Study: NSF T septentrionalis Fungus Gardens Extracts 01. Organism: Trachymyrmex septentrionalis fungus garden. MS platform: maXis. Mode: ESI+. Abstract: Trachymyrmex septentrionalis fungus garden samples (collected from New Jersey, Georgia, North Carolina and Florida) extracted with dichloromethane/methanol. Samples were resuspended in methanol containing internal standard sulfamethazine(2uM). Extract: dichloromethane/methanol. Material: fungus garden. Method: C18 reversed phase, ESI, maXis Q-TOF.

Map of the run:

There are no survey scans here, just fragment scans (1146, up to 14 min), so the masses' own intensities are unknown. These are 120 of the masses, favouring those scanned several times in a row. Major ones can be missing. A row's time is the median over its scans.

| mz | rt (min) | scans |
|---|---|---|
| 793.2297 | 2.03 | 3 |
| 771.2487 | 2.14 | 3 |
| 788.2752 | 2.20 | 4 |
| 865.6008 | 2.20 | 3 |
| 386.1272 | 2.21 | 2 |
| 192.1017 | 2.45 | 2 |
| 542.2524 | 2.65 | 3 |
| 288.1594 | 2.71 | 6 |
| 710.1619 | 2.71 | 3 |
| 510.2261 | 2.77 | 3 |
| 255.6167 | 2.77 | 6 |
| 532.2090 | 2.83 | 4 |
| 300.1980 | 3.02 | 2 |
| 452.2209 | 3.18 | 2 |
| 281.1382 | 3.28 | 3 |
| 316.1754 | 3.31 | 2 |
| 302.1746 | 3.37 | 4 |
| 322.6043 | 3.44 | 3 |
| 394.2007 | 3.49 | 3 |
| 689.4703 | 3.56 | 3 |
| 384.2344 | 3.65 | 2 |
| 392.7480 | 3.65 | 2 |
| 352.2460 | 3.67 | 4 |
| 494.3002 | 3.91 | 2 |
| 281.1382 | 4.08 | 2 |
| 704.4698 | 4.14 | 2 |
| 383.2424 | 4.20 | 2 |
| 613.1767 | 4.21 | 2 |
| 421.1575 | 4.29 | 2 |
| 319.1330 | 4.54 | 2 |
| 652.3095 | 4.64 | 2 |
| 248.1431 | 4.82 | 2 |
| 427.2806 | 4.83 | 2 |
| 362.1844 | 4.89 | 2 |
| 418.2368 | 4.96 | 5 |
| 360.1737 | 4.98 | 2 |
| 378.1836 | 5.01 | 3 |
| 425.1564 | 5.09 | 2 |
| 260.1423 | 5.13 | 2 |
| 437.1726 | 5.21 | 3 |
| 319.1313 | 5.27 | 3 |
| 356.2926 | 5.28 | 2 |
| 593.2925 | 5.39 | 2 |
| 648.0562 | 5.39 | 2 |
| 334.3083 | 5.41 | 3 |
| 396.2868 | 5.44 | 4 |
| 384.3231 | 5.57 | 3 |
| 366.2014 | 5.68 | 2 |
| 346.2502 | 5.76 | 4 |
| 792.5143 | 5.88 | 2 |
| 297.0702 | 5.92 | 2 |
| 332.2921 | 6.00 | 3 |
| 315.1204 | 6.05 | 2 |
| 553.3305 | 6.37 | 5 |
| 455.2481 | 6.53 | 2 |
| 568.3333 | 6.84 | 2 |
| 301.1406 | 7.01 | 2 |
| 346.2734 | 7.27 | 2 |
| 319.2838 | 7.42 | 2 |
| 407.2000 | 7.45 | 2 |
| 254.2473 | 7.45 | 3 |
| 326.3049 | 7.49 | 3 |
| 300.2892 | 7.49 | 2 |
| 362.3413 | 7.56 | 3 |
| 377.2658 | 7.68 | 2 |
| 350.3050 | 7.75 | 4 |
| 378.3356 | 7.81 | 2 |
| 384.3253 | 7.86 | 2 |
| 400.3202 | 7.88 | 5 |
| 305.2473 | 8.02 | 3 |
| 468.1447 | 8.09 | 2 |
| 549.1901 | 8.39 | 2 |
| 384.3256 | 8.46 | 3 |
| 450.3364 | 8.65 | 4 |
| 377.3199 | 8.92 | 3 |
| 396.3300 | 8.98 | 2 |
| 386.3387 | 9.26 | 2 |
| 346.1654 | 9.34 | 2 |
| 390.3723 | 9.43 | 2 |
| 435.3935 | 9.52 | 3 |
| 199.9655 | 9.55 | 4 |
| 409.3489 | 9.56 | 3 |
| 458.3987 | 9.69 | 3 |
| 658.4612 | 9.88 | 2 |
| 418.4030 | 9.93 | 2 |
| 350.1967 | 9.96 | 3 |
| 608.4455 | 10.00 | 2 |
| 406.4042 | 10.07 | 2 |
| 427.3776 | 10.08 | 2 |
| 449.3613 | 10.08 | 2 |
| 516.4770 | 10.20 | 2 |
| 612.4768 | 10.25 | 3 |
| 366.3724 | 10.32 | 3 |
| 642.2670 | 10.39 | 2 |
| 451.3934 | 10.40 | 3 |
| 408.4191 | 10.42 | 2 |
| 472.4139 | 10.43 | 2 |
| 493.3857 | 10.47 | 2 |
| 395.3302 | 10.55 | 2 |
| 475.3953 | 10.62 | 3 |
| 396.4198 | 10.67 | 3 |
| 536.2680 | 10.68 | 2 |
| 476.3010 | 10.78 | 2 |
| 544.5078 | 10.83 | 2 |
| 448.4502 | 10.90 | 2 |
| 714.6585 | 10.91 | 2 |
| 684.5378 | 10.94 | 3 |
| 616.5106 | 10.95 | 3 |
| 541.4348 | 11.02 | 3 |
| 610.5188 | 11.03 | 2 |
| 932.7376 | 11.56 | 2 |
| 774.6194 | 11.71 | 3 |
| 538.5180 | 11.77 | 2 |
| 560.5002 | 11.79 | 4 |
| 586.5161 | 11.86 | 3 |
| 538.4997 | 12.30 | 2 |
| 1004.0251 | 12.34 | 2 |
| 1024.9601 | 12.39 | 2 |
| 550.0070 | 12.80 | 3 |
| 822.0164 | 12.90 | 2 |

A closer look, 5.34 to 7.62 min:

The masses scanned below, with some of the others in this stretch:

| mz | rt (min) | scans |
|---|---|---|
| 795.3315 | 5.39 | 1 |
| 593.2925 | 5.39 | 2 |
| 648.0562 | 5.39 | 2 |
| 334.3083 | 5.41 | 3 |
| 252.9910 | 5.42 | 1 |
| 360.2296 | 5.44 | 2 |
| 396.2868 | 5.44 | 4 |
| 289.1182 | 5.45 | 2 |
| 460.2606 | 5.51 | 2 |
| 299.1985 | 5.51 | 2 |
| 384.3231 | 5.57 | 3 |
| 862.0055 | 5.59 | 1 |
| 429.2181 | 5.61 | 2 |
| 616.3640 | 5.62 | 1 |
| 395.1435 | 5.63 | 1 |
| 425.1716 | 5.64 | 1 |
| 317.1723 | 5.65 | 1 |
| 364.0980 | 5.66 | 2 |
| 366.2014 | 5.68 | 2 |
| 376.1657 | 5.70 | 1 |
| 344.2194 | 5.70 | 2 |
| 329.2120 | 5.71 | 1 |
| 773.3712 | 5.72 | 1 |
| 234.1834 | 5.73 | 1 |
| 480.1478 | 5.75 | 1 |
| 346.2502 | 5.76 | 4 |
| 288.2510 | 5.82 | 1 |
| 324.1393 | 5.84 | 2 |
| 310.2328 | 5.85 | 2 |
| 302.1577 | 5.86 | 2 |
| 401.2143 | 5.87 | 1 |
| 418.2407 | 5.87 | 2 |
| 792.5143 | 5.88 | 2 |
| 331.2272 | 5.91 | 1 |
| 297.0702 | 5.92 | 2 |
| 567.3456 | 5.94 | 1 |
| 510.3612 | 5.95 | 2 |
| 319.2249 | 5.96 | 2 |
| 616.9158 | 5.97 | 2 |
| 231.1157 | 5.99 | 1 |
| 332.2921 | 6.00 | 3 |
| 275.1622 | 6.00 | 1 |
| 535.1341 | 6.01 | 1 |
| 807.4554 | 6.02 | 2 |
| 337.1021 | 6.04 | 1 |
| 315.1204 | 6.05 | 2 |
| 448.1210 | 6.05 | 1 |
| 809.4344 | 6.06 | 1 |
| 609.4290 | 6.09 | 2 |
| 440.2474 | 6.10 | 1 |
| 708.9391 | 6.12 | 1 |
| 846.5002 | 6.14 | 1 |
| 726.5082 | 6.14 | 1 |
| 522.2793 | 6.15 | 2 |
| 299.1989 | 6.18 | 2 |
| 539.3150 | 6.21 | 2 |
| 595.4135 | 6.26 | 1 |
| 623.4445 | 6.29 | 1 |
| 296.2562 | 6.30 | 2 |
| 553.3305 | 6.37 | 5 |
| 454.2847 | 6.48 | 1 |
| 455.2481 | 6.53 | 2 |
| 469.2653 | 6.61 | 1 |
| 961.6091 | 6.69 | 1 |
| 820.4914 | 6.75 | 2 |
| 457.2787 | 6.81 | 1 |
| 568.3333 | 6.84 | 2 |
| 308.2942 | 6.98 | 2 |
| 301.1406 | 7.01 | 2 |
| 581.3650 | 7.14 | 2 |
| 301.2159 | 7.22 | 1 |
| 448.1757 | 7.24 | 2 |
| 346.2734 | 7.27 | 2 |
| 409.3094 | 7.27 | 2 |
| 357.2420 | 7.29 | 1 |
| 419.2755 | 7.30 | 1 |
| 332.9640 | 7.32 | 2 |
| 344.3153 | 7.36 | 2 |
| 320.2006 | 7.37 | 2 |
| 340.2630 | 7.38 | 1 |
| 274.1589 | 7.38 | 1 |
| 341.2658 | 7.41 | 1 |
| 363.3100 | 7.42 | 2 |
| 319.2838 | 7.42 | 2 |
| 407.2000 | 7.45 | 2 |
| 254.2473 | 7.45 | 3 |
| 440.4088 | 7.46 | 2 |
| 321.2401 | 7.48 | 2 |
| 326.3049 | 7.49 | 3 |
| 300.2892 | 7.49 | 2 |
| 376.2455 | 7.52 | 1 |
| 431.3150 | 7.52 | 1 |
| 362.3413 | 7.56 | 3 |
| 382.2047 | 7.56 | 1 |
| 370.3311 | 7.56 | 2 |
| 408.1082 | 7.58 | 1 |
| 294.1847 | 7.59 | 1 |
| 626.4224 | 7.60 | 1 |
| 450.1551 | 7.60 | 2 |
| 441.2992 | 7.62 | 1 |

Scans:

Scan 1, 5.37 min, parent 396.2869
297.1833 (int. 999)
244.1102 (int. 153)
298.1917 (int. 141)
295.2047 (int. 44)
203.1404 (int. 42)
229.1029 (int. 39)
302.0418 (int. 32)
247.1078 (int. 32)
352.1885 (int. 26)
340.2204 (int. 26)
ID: Best ion formula, uncertain: C26H38NO2+. A better scan would help confirm this.
Assigned peaks: m/z 298.1917 C20H26O2+•; m/z 297.1833 C20H25O2+ (C6H13N lost); m/z 295.2047 C21H27O+

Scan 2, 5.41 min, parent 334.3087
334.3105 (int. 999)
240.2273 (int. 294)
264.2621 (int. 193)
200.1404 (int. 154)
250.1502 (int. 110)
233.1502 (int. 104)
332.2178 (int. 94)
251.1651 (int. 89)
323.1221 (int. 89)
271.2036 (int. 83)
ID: Best ion formula, uncertain: C22H40NO+. A better scan would help confirm this.

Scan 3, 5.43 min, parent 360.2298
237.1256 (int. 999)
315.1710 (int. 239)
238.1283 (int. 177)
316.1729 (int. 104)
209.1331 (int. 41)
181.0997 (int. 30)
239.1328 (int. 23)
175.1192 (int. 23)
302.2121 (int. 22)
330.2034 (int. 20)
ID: Precursor loses C2H7N to 315.1710. Tentative formulas, best first: C18H35NO4P+, score 0.15. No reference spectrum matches.

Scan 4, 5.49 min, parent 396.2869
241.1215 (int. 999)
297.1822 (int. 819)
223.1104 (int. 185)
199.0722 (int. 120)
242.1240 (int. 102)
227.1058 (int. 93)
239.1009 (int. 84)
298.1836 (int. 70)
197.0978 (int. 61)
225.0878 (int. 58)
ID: Tentative formulas, best first: C19H43NO5P+, score 0.11. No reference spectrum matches.

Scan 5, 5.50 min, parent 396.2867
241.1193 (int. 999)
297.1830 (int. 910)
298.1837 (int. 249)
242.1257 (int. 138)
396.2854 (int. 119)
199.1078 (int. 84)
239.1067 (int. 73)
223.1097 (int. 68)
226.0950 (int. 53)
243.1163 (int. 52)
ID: Tentative formulas, best first: C19H43NO5P+, score 0.50. The first would be C19H42NO5P as [M+H]+. Under C19H43NO5P+: fragments: 297.1830 C13H30O5P+, 241.1193 C9H22O5P+, 223.1097 C9H20O4P+. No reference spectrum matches.

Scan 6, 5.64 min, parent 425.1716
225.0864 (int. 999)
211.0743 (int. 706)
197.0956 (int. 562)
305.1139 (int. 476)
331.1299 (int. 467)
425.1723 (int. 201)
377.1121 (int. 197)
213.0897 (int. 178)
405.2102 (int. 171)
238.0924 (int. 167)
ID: No formula scored well. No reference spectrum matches.

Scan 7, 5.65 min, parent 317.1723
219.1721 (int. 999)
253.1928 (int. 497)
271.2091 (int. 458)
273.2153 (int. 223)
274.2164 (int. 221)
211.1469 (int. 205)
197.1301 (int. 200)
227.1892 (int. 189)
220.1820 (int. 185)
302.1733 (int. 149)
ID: Best ion formula, uncertain: C17H26NaO4+. Some main peaks are unassigned, so the spectrum may be mixed.

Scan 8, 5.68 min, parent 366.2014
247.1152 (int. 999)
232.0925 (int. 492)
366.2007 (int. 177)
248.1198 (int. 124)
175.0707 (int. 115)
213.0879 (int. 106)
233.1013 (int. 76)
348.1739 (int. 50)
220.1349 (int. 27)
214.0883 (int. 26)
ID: Tentative formulas, best first: C18H28N3O5+, score 0.15. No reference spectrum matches.

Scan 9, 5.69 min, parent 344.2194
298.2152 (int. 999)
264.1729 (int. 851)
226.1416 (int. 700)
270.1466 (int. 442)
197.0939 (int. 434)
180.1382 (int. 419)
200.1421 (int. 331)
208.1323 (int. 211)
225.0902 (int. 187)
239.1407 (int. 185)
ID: Best ion formula, uncertain: C19H31NNaO3+. Another ion of the same compound would help confirm this.
Assigned peaks: m/z 298.2152 C18H29NNaO+ (CH2O2 lost); m/z 270.1466 C15H21NNaO2+ (C4H10O lost); m/z 239.1407 C15H20NaO+; m/z 226.1416 C10H21NNaO3+; m/z 208.1323 C12H18NO2+; m/z 197.0939 C12H14NaO+; m/z 180.1382 C11H18NO+

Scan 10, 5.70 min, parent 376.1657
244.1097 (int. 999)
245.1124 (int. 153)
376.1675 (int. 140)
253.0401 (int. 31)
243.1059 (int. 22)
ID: Tentative formulas, best first: C17H27N3NaO3S+, score 0.12. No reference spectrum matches.

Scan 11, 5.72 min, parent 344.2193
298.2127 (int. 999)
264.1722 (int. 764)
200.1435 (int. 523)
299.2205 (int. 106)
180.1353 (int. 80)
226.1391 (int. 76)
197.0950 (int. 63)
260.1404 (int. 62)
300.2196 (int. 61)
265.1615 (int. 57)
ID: Best ion formula, uncertain: C19H31NNaO3+.
Assigned peaks: m/z 299.2205 C18H30NNaO+•; m/z 298.2127 C18H29NNaO+ (CH2O2 lost); m/z 200.1435 C14H18N+; m/z 180.1353 C9H19NNaO+

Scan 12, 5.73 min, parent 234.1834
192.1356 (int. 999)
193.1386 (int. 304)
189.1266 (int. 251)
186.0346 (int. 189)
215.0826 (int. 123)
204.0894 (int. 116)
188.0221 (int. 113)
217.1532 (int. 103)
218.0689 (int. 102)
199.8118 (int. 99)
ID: Precursor loses C3H6 to 192.1356, C2H7N to 189.1266. No formula scored well. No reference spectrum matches.

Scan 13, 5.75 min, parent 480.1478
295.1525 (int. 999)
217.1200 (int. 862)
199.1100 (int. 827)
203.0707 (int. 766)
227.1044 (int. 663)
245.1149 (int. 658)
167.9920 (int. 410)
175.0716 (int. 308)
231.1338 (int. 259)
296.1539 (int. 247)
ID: No formula scored well. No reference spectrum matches.

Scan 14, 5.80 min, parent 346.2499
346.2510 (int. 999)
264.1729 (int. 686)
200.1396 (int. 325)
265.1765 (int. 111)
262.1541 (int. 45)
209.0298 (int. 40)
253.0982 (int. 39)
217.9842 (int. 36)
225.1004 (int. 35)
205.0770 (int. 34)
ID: Tentative formulas, best first: C18H37NO3P+, score 0.10. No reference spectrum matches.

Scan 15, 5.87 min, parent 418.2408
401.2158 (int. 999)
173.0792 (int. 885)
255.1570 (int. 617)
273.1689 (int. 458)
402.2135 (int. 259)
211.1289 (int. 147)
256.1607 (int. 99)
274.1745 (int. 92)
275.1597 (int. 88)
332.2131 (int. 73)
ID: Best ion formula, uncertain: C20H36NO8+. A better scan would help confirm this.
Assigned peaks: m/z 402.2135 C19H32NO8+ (CH4 lost); m/z 401.2158 C20H33O8+ (NH3 lost); m/z 273.1689 C14H25O5+

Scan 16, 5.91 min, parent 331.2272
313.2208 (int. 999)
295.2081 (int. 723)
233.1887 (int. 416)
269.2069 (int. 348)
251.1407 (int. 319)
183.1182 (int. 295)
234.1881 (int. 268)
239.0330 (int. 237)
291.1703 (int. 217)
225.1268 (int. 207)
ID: Best ion formula, uncertain: C21H31O3+. A better scan would help confirm this. Some main peaks are unassigned, so the spectrum may be mixed.

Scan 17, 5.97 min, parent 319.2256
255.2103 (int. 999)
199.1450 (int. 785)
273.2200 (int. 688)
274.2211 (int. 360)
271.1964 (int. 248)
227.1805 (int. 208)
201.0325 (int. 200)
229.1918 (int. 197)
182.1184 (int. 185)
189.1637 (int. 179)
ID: Best ion formula, uncertain: C20H31O3+. Some main peaks are unassigned, so the spectrum may be mixed.

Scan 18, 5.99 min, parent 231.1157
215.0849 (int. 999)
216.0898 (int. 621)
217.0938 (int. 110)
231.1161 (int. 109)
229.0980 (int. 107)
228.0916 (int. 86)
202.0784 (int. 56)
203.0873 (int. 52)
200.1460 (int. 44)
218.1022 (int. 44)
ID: Best ion formula, uncertain: C18H15+. The call may need more than this one scan.
Assigned peaks: m/z 231.1161 C18H15+ precursor; m/z 215.0849 C17H11+ (CH4 lost)

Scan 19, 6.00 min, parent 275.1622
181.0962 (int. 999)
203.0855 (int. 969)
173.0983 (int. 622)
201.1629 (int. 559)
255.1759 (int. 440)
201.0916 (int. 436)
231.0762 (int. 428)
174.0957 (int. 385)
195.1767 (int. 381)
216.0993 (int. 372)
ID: Precursor loses C2H2O3 to 201.1629. No formula scored well. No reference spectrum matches.

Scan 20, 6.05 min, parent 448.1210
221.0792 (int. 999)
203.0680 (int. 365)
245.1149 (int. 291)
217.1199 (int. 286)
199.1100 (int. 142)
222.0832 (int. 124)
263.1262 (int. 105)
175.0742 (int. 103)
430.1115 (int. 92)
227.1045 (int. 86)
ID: No formula scored well. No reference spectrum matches.

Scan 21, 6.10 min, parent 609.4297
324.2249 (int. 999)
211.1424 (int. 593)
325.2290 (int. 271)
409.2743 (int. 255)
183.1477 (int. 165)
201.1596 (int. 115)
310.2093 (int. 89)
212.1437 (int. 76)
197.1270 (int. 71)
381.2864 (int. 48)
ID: C31H57N6O6+; most likely C31H56N6O6 as [M+H]+. No structure assigned.
Assigned peaks: m/z 381.2864 C20H37N4O3+; m/z 211.1424 C9H17N5O+•; m/z 201.1596 C10H21N2O2+
Candidates for C31H56N6O6 [M+H]+, with the chance of each: CCC(C)C(NC(=O)C1CCCN1)C(=O)NC(CC(C)C)C(=O)NC(C)(C)C(=O)N1CCCC1C(=O)NC(CO)C(C)C, p=13%; not listed, p=87%

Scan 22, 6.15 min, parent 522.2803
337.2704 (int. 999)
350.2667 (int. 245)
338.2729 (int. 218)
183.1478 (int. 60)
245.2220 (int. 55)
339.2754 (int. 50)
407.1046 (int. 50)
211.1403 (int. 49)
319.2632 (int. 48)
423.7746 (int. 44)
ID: Composition C24H45NO9P+; not identified further. A better scan would help confirm this.

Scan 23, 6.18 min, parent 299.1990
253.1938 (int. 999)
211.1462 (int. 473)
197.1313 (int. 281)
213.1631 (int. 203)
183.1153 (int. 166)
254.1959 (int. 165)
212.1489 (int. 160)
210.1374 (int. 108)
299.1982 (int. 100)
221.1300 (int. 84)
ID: Composition C20H27O2+; not identified further. A better scan would help confirm this.
Assigned peaks: m/z 299.1982 C20H27O2+ precursor; m/z 253.1938 C19H25+ (CH2O2 lost); m/z 213.1631 C16H21+ (C4H6O2 lost); m/z 197.1313 C15H17+

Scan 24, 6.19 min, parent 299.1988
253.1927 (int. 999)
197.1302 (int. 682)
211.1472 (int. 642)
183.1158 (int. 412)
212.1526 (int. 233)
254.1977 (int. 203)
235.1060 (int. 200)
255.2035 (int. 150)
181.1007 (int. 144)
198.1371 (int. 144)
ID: Composition C20H27O2+; not identified further. A better scan would help confirm this.

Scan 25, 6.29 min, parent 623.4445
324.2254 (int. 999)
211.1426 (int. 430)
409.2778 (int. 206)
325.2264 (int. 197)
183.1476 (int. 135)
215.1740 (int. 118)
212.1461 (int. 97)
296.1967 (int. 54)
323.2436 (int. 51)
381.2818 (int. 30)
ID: [M+H]+ of C32H58N6O6; a weak lead is CCC(C)C(NC(=O)C1CCCN1)C(=O)NC(CC(C)C)C(=O)NC(C)(C)C(=O)N1CCCC1C(=O)NC(CO)CC(C)C or something close to it. Class: Polypeptides.
Assigned peaks: m/z 409.2778 C16H37N6O6+; m/z 296.1967 C15H26N3O3+; m/z 211.1426 C9H17N5O+•
Candidates for C32H58N6O6 [M+H]+, with the chance of each: CCC(C)C(NC(=O)C1CCCN1)C(=O)NC(CC(C)C)C(=O)NC(C)(C)C(=O)N1CCCC1C(=O)NC(CO)CC(C)C, p=16%; CC(C)CC(CO)NC(=O)C1CCCN1C(=O)C(C)(C)NC(=O)C(CC(C)C)NC(=O)C1CCCN1C(=O)C(N)CC(C)C (in silico), p=3%; not listed, p=81%

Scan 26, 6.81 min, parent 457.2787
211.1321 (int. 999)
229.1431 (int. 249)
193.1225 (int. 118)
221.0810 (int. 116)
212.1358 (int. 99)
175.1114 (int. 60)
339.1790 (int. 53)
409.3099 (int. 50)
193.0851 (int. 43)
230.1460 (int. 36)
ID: Composition C24H41O8+; not identified further.
Assigned peaks: m/z 339.1790 C18H27O6+; m/z 229.1431 C12H21O4+; m/z 221.0810 C12H13O4+; m/z 211.1321 C12H19O3+; m/z 193.1225 C12H17O2+; m/z 193.0851 C11H13O3+; m/z 175.1114 C12H15O+

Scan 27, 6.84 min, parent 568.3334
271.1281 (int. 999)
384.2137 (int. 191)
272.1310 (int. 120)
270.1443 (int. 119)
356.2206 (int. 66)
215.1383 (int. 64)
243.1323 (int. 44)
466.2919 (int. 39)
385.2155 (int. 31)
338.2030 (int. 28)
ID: No formula scored well. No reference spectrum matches.

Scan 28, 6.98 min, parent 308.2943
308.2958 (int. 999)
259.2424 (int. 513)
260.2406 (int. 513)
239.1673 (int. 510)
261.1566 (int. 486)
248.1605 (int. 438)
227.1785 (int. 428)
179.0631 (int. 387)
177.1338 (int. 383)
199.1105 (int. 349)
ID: Best ion formula, uncertain: C20H38NO+. Some main peaks are unassigned, so the spectrum may be mixed.

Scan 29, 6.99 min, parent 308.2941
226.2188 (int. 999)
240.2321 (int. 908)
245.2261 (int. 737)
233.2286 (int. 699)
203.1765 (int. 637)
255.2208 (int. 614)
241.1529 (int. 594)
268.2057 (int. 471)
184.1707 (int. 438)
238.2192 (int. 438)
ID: Best ion formula, uncertain: C20H38NO+. A better scan would help confirm this. Some main peaks are unassigned, so the spectrum may be mixed.

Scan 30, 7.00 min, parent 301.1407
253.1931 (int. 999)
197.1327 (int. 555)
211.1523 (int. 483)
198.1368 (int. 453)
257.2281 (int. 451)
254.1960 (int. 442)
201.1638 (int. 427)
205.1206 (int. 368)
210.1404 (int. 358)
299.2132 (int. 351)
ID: Best ion formula, uncertain: C16H22NaO4+. A better scan would help confirm this. Some main peaks are unassigned, so the spectrum may be mixed.

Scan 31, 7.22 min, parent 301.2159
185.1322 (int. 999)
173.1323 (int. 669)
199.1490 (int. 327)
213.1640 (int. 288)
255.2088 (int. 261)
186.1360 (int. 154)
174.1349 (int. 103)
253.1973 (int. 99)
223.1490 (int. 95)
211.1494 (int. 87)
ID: C20H29O2+; most likely C20H28O2 as [M+H]+. No structure assigned.
Assigned peaks: m/z 223.1490 C17H19+; m/z 213.1640 C16H21+ (C4H8O2 lost); m/z 185.1322 C14H17+; m/z 173.1323 C13H17+
Candidates for C20H28O2 [M+H]+, with the chance of each: dehydroabietic acid, CC(C)c1ccc2c(c1)CCC1C(C)(C(=O)O)CCCC21C, p=6%; CC(C)c1ccc2c(c1)CC(O)C1C(C)(C=O)CCCC21C, p=4%; CC(C)c1ccc2c(c1)CCC1C2(C)CCC(O)C1(C)C=O, p=4%; not listed, p=86%

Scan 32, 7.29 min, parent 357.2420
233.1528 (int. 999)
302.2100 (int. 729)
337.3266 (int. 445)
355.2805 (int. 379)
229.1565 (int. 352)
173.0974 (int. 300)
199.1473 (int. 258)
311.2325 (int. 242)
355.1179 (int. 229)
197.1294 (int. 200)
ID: Best ion formula, uncertain: C23H33O3+. Some main peaks are unassigned, so the spectrum may be mixed.

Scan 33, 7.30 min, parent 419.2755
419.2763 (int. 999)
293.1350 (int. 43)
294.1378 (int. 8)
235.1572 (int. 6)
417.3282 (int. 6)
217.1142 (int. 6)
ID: Best ion formula, uncertain: C23H40NaO5+.
Assigned peaks: m/z 419.2763 C23H40NaO5+ precursor; m/z 293.1350 C14H22NaO5+

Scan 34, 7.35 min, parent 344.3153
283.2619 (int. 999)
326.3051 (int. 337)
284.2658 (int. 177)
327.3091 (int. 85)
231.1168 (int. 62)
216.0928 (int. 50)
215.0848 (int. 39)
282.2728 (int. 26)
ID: [M+H]+ of C20H41NO3; a weak lead is N,N-bis(2-hydroxyethyl)hexadecanamide, CCCCCCCCCCCCCCCC(=O)N(CCO)CCO or something close to it.
Assigned peaks: m/z 326.3051 C20H40NO2+ (H2O lost); m/z 283.2619 C18H35O2+ (C2H7NO lost)
Candidates for C20H41NO3 [M+H]+, with the chance of each: N,N-bis(2-hydroxyethyl)hexadecanamide, CCCCCCCCCCCCCCCC(=O)N(CCO)CCO, p=39%; not listed, p=61%

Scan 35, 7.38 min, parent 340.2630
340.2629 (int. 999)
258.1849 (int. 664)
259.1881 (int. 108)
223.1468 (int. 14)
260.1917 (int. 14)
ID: C23H34NO+; most likely C23H33NO as [M+H]+. No structure assigned.
Assigned peaks: m/z 340.2629 C23H34NO+ precursor; m/z 258.1849 C17H24NO+ (C6H10 lost)

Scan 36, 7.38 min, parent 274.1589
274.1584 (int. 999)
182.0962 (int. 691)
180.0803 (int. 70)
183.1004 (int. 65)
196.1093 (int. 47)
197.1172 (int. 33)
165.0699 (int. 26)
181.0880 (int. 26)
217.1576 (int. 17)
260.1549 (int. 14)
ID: C20H20N+; most likely C20H19N as [M+H]+. No structure assigned. Class: Benzene and substituted derivatives.
Assigned peaks: m/z 274.1584 C20H20N+ precursor; m/z 182.0962 C13H12N+ (C7H8 lost); m/z 180.0803 C13H10N+ (C7H10 lost)

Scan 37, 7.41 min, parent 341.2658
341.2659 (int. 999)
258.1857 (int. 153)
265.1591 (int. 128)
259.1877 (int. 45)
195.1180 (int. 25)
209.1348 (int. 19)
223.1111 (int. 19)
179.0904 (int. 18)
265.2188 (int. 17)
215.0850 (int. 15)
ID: Best ion formula, uncertain: C23H34NO+. What was isolated is the M+1 isotope of that ion.

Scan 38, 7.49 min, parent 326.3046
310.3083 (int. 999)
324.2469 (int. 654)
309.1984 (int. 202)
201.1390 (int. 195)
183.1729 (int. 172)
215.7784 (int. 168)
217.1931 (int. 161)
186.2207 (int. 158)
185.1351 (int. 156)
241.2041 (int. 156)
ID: Composition C20H40NO2+; not identified further.

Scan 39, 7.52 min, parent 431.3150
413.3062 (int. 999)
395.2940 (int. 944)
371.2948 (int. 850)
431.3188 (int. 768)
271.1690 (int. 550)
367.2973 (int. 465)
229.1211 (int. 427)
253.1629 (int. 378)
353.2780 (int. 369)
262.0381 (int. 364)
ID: Precursor loses 2 H2O to 395.2940, C2H4O2 to 371.2948. No formula scored well. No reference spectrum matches.

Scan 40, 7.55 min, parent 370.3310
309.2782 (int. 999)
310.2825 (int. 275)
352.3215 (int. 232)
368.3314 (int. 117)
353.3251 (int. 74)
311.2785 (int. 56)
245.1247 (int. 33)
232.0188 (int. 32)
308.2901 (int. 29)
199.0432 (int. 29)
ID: Composition C22H44NO3+; not identified further.
Assigned peaks: m/z 352.3215 C22H42NO2+ (H2O lost); m/z 309.2782 C20H37O2+ (C2H7NO lost)

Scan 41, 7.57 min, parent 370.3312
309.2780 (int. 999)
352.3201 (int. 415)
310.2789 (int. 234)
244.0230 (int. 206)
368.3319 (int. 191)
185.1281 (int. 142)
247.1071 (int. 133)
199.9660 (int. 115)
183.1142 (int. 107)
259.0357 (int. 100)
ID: Composition C22H44NO3+; not identified further.
Assigned peaks: m/z 352.3201 C22H42NO2+ (H2O lost); m/z 309.2780 C20H37O2+ (C2H7NO lost)

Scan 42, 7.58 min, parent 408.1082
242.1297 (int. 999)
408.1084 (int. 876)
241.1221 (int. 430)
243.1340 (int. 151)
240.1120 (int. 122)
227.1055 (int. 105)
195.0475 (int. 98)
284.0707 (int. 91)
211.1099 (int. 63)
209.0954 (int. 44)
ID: Tentative formulas, best first: C17H23NNaO7S+, score 0.12. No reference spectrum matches.

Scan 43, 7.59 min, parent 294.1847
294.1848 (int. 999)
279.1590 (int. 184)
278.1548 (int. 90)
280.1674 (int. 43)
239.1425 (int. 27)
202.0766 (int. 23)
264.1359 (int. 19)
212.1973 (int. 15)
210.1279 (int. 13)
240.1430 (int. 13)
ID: Best ion formula, uncertain: C20H24NO+.

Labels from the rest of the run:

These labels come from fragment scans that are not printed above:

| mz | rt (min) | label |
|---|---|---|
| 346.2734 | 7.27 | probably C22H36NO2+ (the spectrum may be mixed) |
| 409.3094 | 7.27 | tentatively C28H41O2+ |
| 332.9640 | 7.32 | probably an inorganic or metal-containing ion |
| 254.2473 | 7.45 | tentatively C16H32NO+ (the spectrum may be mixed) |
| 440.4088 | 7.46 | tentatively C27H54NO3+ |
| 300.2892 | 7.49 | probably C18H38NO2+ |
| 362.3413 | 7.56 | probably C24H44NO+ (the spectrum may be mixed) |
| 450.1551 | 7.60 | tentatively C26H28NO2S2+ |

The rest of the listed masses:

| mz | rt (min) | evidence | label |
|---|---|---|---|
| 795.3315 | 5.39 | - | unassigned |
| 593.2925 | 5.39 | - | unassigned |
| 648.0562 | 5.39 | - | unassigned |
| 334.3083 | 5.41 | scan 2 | tentatively C22H40NO+ |
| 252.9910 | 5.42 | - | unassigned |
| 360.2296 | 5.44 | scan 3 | unassigned |
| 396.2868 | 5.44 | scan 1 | tentatively C26H38NO2+ |
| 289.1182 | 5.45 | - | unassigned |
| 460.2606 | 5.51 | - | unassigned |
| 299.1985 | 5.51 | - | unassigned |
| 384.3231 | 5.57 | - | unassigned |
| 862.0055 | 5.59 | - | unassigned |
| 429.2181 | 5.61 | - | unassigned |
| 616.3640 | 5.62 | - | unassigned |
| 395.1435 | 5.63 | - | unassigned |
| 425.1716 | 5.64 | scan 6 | unassigned |
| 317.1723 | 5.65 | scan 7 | tentatively C17H26NaO4+ (the spectrum may be mixed) |
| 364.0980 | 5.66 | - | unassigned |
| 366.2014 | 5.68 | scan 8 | unassigned |
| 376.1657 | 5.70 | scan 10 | unassigned |
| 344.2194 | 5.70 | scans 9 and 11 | tentatively C19H31NNaO3+ |
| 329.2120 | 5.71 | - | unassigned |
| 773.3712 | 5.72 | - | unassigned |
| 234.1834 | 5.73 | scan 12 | unassigned |
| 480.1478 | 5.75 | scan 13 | unassigned |
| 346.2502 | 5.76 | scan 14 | unassigned |
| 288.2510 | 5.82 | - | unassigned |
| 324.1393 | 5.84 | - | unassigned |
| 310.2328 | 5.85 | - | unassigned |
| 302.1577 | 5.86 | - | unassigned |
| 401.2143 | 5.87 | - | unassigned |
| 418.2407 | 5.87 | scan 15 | tentatively C20H36NO8+ |
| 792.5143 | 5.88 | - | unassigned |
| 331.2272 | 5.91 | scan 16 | tentatively C21H31O3+ (the spectrum may be mixed) |
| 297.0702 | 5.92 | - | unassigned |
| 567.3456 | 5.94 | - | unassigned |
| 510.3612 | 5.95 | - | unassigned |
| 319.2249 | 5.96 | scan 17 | tentatively C20H31O3+ (the spectrum may be mixed) |
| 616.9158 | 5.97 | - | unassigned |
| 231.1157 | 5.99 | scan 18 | tentatively C18H15+ |
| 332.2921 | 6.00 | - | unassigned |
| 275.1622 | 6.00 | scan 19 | unassigned |
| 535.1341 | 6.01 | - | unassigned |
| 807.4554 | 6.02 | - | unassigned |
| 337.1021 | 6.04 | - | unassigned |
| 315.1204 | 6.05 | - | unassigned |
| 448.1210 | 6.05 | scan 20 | unassigned |
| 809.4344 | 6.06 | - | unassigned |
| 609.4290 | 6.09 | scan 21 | probably C31H56N6O6 [M+H]+ |
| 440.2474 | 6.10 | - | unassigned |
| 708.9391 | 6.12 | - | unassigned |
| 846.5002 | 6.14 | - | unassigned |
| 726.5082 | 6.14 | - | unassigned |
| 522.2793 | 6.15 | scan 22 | probably C24H45NO9P+ |
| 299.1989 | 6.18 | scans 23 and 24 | probably C20H27O2+ |
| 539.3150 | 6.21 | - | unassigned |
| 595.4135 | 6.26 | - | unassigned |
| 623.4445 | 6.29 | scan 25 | tentatively CCC(C)C(NC(=O)C1CCCN1)C(=O)NC(CC(C)C)C(=O)NC(C)(C)C(=O)N1CCCC1C(=O)NC(CO)CC(C)C or an isomer, C32H58N6O6 [M+H]+ |
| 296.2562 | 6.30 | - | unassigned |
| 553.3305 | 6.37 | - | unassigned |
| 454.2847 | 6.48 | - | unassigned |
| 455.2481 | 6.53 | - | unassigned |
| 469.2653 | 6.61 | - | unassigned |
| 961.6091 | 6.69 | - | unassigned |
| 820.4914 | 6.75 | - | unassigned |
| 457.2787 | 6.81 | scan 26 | C24H41O8+ |
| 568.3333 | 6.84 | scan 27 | unassigned |
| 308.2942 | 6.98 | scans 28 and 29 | tentatively C20H38NO+ (the spectrum may be mixed) |
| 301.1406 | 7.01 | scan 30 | tentatively C16H22NaO4+ (the spectrum may be mixed) |
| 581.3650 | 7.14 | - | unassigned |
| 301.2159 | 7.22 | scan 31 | probably C20H28O2 [M+H]+ |
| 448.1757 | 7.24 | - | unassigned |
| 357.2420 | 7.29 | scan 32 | tentatively C23H33O3+ (the spectrum may be mixed) |
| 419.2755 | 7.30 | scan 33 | tentatively C23H40NaO5+ |
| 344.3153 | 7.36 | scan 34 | tentatively N,N-bis(2-hydroxyethyl)hexadecanamide or an isomer, C20H41NO3 [M+H]+, usually a lab contaminant |
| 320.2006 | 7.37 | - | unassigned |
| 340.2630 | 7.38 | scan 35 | probably C23H33NO [M+H]+ |
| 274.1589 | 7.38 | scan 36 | probably C20H19N [M+H]+ |
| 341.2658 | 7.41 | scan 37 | perhaps an isotope peak of C23H34NO+ |
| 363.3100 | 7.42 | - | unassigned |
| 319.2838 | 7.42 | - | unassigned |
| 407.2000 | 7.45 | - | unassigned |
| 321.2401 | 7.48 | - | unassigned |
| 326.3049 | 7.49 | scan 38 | probably C20H40NO2+ |
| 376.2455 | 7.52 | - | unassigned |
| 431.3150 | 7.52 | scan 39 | unassigned |
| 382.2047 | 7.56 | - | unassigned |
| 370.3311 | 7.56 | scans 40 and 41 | C22H44NO3+ |
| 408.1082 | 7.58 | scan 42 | unassigned |
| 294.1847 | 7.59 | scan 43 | tentatively C20H24NO+ |
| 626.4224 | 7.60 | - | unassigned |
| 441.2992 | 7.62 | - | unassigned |